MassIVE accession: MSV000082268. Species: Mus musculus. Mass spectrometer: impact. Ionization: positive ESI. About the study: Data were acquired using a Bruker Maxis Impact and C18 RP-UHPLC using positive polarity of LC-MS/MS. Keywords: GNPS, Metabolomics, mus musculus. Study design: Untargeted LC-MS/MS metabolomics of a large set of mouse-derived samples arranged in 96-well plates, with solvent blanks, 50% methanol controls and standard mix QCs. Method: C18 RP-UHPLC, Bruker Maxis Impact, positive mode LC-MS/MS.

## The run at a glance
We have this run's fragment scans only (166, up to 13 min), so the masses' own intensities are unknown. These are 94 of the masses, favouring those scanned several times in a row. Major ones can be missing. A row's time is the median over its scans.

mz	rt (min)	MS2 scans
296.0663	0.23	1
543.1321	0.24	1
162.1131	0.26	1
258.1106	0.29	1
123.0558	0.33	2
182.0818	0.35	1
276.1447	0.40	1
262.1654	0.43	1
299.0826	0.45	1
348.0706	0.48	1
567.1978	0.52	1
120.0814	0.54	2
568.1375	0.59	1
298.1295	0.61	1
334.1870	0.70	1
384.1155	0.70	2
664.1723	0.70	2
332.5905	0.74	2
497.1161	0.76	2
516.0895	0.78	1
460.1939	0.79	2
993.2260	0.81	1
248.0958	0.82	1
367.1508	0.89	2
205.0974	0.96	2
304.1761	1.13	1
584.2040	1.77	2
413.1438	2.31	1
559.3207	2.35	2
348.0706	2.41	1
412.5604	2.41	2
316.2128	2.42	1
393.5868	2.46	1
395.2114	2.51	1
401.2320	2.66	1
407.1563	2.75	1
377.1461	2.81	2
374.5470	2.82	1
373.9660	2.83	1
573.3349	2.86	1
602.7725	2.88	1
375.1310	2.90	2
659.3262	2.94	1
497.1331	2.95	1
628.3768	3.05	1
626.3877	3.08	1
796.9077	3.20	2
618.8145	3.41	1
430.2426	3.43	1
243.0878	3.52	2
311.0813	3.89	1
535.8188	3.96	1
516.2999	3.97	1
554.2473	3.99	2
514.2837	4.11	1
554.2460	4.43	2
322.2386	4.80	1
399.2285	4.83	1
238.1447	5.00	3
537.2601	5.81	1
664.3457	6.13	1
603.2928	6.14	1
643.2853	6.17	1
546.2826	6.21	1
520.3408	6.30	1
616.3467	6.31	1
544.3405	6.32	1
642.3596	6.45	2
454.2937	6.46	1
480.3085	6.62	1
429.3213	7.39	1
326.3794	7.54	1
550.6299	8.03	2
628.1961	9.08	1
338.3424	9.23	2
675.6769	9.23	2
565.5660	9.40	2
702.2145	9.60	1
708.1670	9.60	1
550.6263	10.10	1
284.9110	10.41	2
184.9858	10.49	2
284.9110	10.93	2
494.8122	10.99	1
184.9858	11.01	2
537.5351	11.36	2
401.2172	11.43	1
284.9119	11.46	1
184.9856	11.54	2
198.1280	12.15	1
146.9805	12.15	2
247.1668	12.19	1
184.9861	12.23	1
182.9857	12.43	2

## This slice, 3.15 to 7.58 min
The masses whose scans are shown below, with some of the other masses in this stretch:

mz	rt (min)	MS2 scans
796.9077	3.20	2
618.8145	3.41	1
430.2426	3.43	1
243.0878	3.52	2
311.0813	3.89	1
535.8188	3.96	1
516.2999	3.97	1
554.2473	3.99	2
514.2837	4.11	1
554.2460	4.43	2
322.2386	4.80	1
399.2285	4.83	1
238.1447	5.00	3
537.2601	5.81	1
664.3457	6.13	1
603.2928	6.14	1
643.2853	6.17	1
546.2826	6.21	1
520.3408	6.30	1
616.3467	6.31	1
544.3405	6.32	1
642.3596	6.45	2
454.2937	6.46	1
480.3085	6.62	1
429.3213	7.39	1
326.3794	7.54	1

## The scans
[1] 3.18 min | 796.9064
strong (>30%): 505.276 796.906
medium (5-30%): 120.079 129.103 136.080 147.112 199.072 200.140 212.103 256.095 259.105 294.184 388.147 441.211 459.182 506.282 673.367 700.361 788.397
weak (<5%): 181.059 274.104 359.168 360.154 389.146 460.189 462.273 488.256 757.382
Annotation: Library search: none. No confident formula. Low-mass fragments fit 129.103 C6H13N2O+.

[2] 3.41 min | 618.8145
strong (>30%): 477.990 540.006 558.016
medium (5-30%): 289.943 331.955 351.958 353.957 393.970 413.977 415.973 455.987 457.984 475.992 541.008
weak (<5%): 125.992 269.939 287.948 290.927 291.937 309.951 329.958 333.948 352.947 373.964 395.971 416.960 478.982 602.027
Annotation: Reads as inorganic or metal-containing ion.

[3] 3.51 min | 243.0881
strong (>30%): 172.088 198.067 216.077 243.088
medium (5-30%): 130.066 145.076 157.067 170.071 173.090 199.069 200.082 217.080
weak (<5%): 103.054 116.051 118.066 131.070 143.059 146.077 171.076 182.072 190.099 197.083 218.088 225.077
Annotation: Neutral formula C12H10N4O2 ([M+H]+); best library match lumichrome, SMILES c1(C)cc2nc3c(=O)[nH]c(=O)[nH]c3nc2cc1C.
Peak assignments:
- 243.088: C12H11N4O2+ (precursor)
- 216.077: C11H10N3O2+
- 200.082: C11H10N3O+
- 198.067: C11H8N3O+
- 197.083: C11H9N4+
- 182.072: C11H8N3+
- 172.088: C10H10N3+
- 170.071: C10H8N3+
- 145.076: C9H9N2+
- 130.066: C9H8N+
- 118.066: C8H8N+

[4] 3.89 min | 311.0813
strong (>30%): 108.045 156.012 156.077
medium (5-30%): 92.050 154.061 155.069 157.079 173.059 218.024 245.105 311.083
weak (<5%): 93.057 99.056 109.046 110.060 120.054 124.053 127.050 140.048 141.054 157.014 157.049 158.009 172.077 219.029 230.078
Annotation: [M+H]+ of C12H14N4O4S, probably Sulfadimethoxine, COc1cc(NS(=O)(=O)c2ccc(N)cc2)nc(OC)n1. Likely class: Benzene and substituted derivatives.
Candidates for C12H14N4O4S [M+H]+, with the chance of each:
- Sulfadimethoxine, COc1cc(NS(=O)(=O)c2ccc(N)cc2)nc(OC)n1, p=0.79
- sulphamoprine, COc1cc(OC)nc(NS(=O)(=O)c2ccc(N)cc2)n1, p=0.09
- Sulfadoxine, COc1ncnc(NS(=O)(=O)c2ccc(N)cc2)c1OC, p=0.05
- something else, p=0.07
Peak assignments:
- 311.083: C12H15N4O4S+ (precursor)
- 245.105: C12H13N4O2+
- 218.024: C6H8N3O4S+
- 173.059: C9H7N3O+•
- 156.077: C6H10N3O2+
- 156.012: C6H6NO2S+
- 154.061: C6H8N3O2+
- 141.054: C7H9O3+
- 108.045: C6H6NO+
- 92.050: C6H6N+

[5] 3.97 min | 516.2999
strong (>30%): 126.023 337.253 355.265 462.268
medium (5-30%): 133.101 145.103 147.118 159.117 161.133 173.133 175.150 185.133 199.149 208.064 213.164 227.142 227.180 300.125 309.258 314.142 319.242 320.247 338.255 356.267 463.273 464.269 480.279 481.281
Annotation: Ion C26H46NO7S+, likely [M+H]+ of C26H45NO7S; structure open. Likely class: Steroids and steroid derivatives.
Peak assignments:
- 480.279: C26H42NO5S+
- 464.269: C22H42NO7S+
- 462.268: C26H40NO4S+
- 355.265: C24H35O2+
- 337.253: C24H33O+
- 319.242: C24H31+
- 314.142: C15H24NO4S+
- 309.258: C23H33+
- 227.180: C17H23+
- 213.164: C16H21+
- 208.064: C7H14NO4S+
- 199.149: C15H19+
- 185.133: C14H17+
- 175.150: C13H19+
- 173.133: C13H17+
- 161.133: C12H17+
- 159.117: C12H15+
- 147.118: C11H15+
- 145.103: C11H13+
- 133.101: C10H13+
- 126.023: C2H8NO3S+

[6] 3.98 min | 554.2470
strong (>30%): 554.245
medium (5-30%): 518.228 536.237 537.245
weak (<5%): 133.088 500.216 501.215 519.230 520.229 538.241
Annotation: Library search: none. No confident formula. Neutral losses: H2O to 536.237, 2 H2O to 518.228, 3 H2O to 500.216.

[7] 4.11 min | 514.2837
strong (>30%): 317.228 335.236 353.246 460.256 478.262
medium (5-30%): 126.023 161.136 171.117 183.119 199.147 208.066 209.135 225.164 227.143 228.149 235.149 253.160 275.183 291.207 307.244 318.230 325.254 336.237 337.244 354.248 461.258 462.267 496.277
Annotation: Composition C26H44NO7S+; not identified further.

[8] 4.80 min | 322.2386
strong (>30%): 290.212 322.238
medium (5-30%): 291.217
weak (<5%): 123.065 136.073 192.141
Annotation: Ion C19H32NO3+, likely [M+H]+ of C19H31NO3; structure open.
Candidates for C19H31NO3 [M+H]+, with the chance of each:
- methyl 12-(4-hydroxyanilino)dodecanoate, COC(=O)CCCCCCCCCCCNc1ccc(O)cc1, p=0.11
- CCCCCC(=O)c1c(C(C)C)[nH]c(CCCC)c1C(=O)OC, p=0.06
- methyl 11-[4-(methylamino)phenoxy]undecanoate, CNc1ccc(OCCCCCCCCCCC(=O)OC)cc1, p=0.06
- something else, p=0.77
Peak assignments:
- 322.238: C19H32NO3+ (precursor)
- 290.212: C18H28NO2+

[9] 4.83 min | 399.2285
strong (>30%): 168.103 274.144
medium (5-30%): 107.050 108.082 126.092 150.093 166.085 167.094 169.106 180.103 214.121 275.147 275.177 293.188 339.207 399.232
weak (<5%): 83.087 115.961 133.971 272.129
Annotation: Ion C23H31N2O4+, likely [M+H]+ of C23H30N2O4; structure open. A better scan would help confirm this.
Peak assignments:
- 399.232: C23H31N2O4+ (precursor)
- 339.207: C21H27N2O2+
- 275.177: C16H23N2O2+
- 274.144: C16H20NO3+
- 272.129: C16H18NO3+
- 180.103: C10H14NO2+
- 168.103: C9H14NO2+
- 150.093: C9H12NO+
- 126.092: C7H12NO+
- 108.082: C7H10N+
- 107.050: C7H7O+

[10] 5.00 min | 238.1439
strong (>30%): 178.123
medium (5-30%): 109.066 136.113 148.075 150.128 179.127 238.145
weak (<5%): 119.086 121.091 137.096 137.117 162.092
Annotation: Ion C13H20NO3+, likely [M+H]+ of C13H19NO3; structure open.
Peak assignments:
- 238.145: C13H20NO3+ (precursor)
- 178.123: C11H16NO+
- 150.128: C10H16N+
- 137.096: C9H13O+
- 136.113: C9H14N+
- 119.086: C9H11+
- 109.066: C7H9O+

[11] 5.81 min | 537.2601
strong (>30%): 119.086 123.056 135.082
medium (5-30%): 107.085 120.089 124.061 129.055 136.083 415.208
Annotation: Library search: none. No confident formula. Low-mass fragments fit 135.082 C9H11O+, 129.055 C6H9O3+, 123.056 C6H7N2O+, 119.086 C9H11+.

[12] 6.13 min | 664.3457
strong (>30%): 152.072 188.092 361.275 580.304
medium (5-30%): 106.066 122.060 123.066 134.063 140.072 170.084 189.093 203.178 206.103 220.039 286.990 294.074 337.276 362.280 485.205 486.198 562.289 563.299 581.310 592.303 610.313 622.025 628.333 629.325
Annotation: Ion C31H55NO12P+, likely [M+H]+ of C31H54NO12P; structure open.
Candidates for C31H54NO12P [M+H]+, with the chance of each:
- CCCCCC=CCC=CCC=CCC=CCCCC(=O)OC(CO)COP(=O)(O)OCCNCC1(O)OCC(O)C(O)C1O (in silico), p=0.13
- CCCCCC=CCC=CCC=CCC=CCCCC(=O)OCC(O)COP(=O)(O)OCCNCC1(O)OCC(O)C(O)C1O (in silico), p=0.06
- something else, p=0.81
Peak assignments:
- 580.304: C30H47NO8P+
- 563.299: C27H48O10P+
- 361.275: C23H37O3+
- 337.276: C21H37O3+
- 294.074: C10H17NO7P+
- 206.103: C8H16NO5+
- 188.092: C8H14NO4+
- 152.072: C8H10NO2+
- 140.072: C7H10NO2+
- 122.060: C7H8NO+
- 106.066: C7H8N+

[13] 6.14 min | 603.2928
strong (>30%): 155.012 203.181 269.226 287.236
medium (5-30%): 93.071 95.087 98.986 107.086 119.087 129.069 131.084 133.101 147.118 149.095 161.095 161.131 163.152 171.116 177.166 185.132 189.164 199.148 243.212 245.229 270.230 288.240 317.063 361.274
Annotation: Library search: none. No confident formula. Low-mass fragments fit 147.118 C11H15+, 107.086 C8H11+, 93.071 C7H9+.

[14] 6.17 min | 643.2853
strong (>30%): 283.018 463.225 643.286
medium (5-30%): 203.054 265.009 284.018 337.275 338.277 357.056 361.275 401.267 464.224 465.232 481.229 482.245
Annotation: Composition C29H49NaO12P+; not identified further. Likely class: Glycerophospholipids.
Peak assignments:
- 643.286: C29H49NaO12P+ (precursor)
- 482.245: C25H39O7P+•
- 463.225: C23H37NaO6P+
- 361.275: C23H37O3+
- 357.056: C9H19NaO11P+
- 337.275: C21H37O3+
- 284.018: C11H8O9+•
- 265.009: C6H11NaO8P+
- 203.054: C6H12NaO6+

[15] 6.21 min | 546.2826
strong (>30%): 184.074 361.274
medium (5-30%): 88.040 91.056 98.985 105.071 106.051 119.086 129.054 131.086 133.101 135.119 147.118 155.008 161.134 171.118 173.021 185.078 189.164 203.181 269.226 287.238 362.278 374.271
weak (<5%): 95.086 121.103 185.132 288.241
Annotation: Tentatively the lipid LPS 20:4 (C26H44NO9P, [M+H]+).
Peak assignments:
- 374.271: C23H36NO3+
- 361.274: C23H37O3+
- 287.238: C20H31O+
- 203.181: C15H23+
- 189.164: C14H21+
- 185.132: C14H17+
- 184.074: C5H15NO4P+
- 173.021: C3H10O6P+
- 171.118: C13H15+
- 161.134: C12H17+
- 147.118: C11H15+
- 133.101: C10H13+
- 131.086: C10H11+
- 129.054: C6H9O3+
- 121.103: C9H13+
- 119.086: C9H11+
- 106.051: C3H8NO3+
- 105.071: C8H9+
- 98.985: H4O4P+
- 88.040: C3H6NO2+

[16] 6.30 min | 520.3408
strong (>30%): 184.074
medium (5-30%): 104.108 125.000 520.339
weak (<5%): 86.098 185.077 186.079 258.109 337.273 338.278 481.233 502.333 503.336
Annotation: Level 3: LPC 18:2 | C26H50NO7P | [M+H]+.
Peak assignments:
- 520.339: C26H51NO7P+ (precursor)
- 184.074: C5H15NO4P+
- 125.000: C2H6O4P+
- 104.108: C5H14NO+

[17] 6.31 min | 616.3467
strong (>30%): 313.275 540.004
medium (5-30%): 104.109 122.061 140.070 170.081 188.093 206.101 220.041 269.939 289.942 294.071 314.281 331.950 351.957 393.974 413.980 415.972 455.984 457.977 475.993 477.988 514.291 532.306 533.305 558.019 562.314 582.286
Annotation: Ion C27H55NO12P+, likely [M+H]+ of C27H54NO12P; structure open.

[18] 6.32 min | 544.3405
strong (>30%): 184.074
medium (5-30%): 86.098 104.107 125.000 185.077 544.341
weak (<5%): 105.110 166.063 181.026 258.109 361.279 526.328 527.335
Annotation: lysophosphatidylcholine; LPC 20:4; C28H50NO7P; [M+H]+.
Peak assignments:
- 544.341: C28H51NO7P+ (precursor)
- 184.074: C5H15NO4P+
- 125.000: C2H6O4P+
- 104.107: C5H14NO+
- 86.098: C5H12N+

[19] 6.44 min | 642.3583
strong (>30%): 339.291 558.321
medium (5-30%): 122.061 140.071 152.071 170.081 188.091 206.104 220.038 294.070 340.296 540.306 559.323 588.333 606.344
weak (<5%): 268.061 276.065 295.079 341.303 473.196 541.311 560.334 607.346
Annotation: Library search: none. No confident formula. Low-mass fragments fit 152.071 C8H10NO2+, 140.071 C7H10NO2+.

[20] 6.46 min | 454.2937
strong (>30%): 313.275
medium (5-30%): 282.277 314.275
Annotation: Composition C21H45NO7P+; not identified further. Likely class: Glycerophospholipids.
Peak assignments:
- 313.275: C19H37O3+

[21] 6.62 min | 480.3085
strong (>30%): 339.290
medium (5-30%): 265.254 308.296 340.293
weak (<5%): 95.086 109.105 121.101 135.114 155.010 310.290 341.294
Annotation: lysophosphatidylethanolamine; LPE 18:1; C23H46NO7P; [M+H]+. Double-bond position and branching are not determined.
Peak assignments:
- 339.290: C21H39O3+
- 308.296: C20H38NO+
- 265.254: C18H33O+

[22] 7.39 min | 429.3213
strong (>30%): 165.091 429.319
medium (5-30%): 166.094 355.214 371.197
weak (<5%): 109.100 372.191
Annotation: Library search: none. Candidate ion formulas, none certain: C24H45O6+ 0.33.

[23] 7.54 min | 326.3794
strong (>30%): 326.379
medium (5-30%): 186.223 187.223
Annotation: [M]+ of C22H48N: Didecyl-dimethylammonium, CCCCCCCCCC[N+](C)(C)CCCCCCCCCC, or an isomer much like it. Likely class: Organonitrogen compounds.
Peak assignments:
- 326.379: C22H48N+ (precursor)
- 186.223: C12H28N+

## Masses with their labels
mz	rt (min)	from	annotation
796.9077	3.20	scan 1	unknown
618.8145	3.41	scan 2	probably an inorganic or metal-containing ion
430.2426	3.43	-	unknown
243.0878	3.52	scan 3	putatively lumichrome, C12H10N4O2 [M+H]+
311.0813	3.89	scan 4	likely Sulfadimethoxine, C12H14N4O4S [M+H]+, often an added standard
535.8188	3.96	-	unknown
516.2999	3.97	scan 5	probably C26H45NO7S [M+H]+
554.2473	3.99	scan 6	unknown
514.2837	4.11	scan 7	probably C26H44NO7S+
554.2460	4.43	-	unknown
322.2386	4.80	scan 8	probably C19H31NO3 [M+H]+
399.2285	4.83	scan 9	probably C23H30N2O4 [M+H]+
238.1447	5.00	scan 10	probably C13H19NO3 [M+H]+
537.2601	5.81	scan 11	unknown
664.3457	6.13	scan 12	probably C31H54NO12P [M+H]+
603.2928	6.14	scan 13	unknown
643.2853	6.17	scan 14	C29H49NaO12P+
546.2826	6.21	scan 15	tentatively LPS 20:4, C26H44NO9P [M+H]+
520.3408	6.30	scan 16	LPC 18:2, C26H50NO7P [M+H]+
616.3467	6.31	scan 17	probably C27H54NO12P [M+H]+
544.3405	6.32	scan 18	LPC 20:4, C28H50NO7P [M+H]+
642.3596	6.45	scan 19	unknown
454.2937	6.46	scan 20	C21H45NO7P+
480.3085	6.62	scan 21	LPE 18:1, C23H46NO7P [M+H]+
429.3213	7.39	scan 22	unknown
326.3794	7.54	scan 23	Didecyl-dimethylammonium or an isomer, C22H48N [M]+, usually a lab contaminant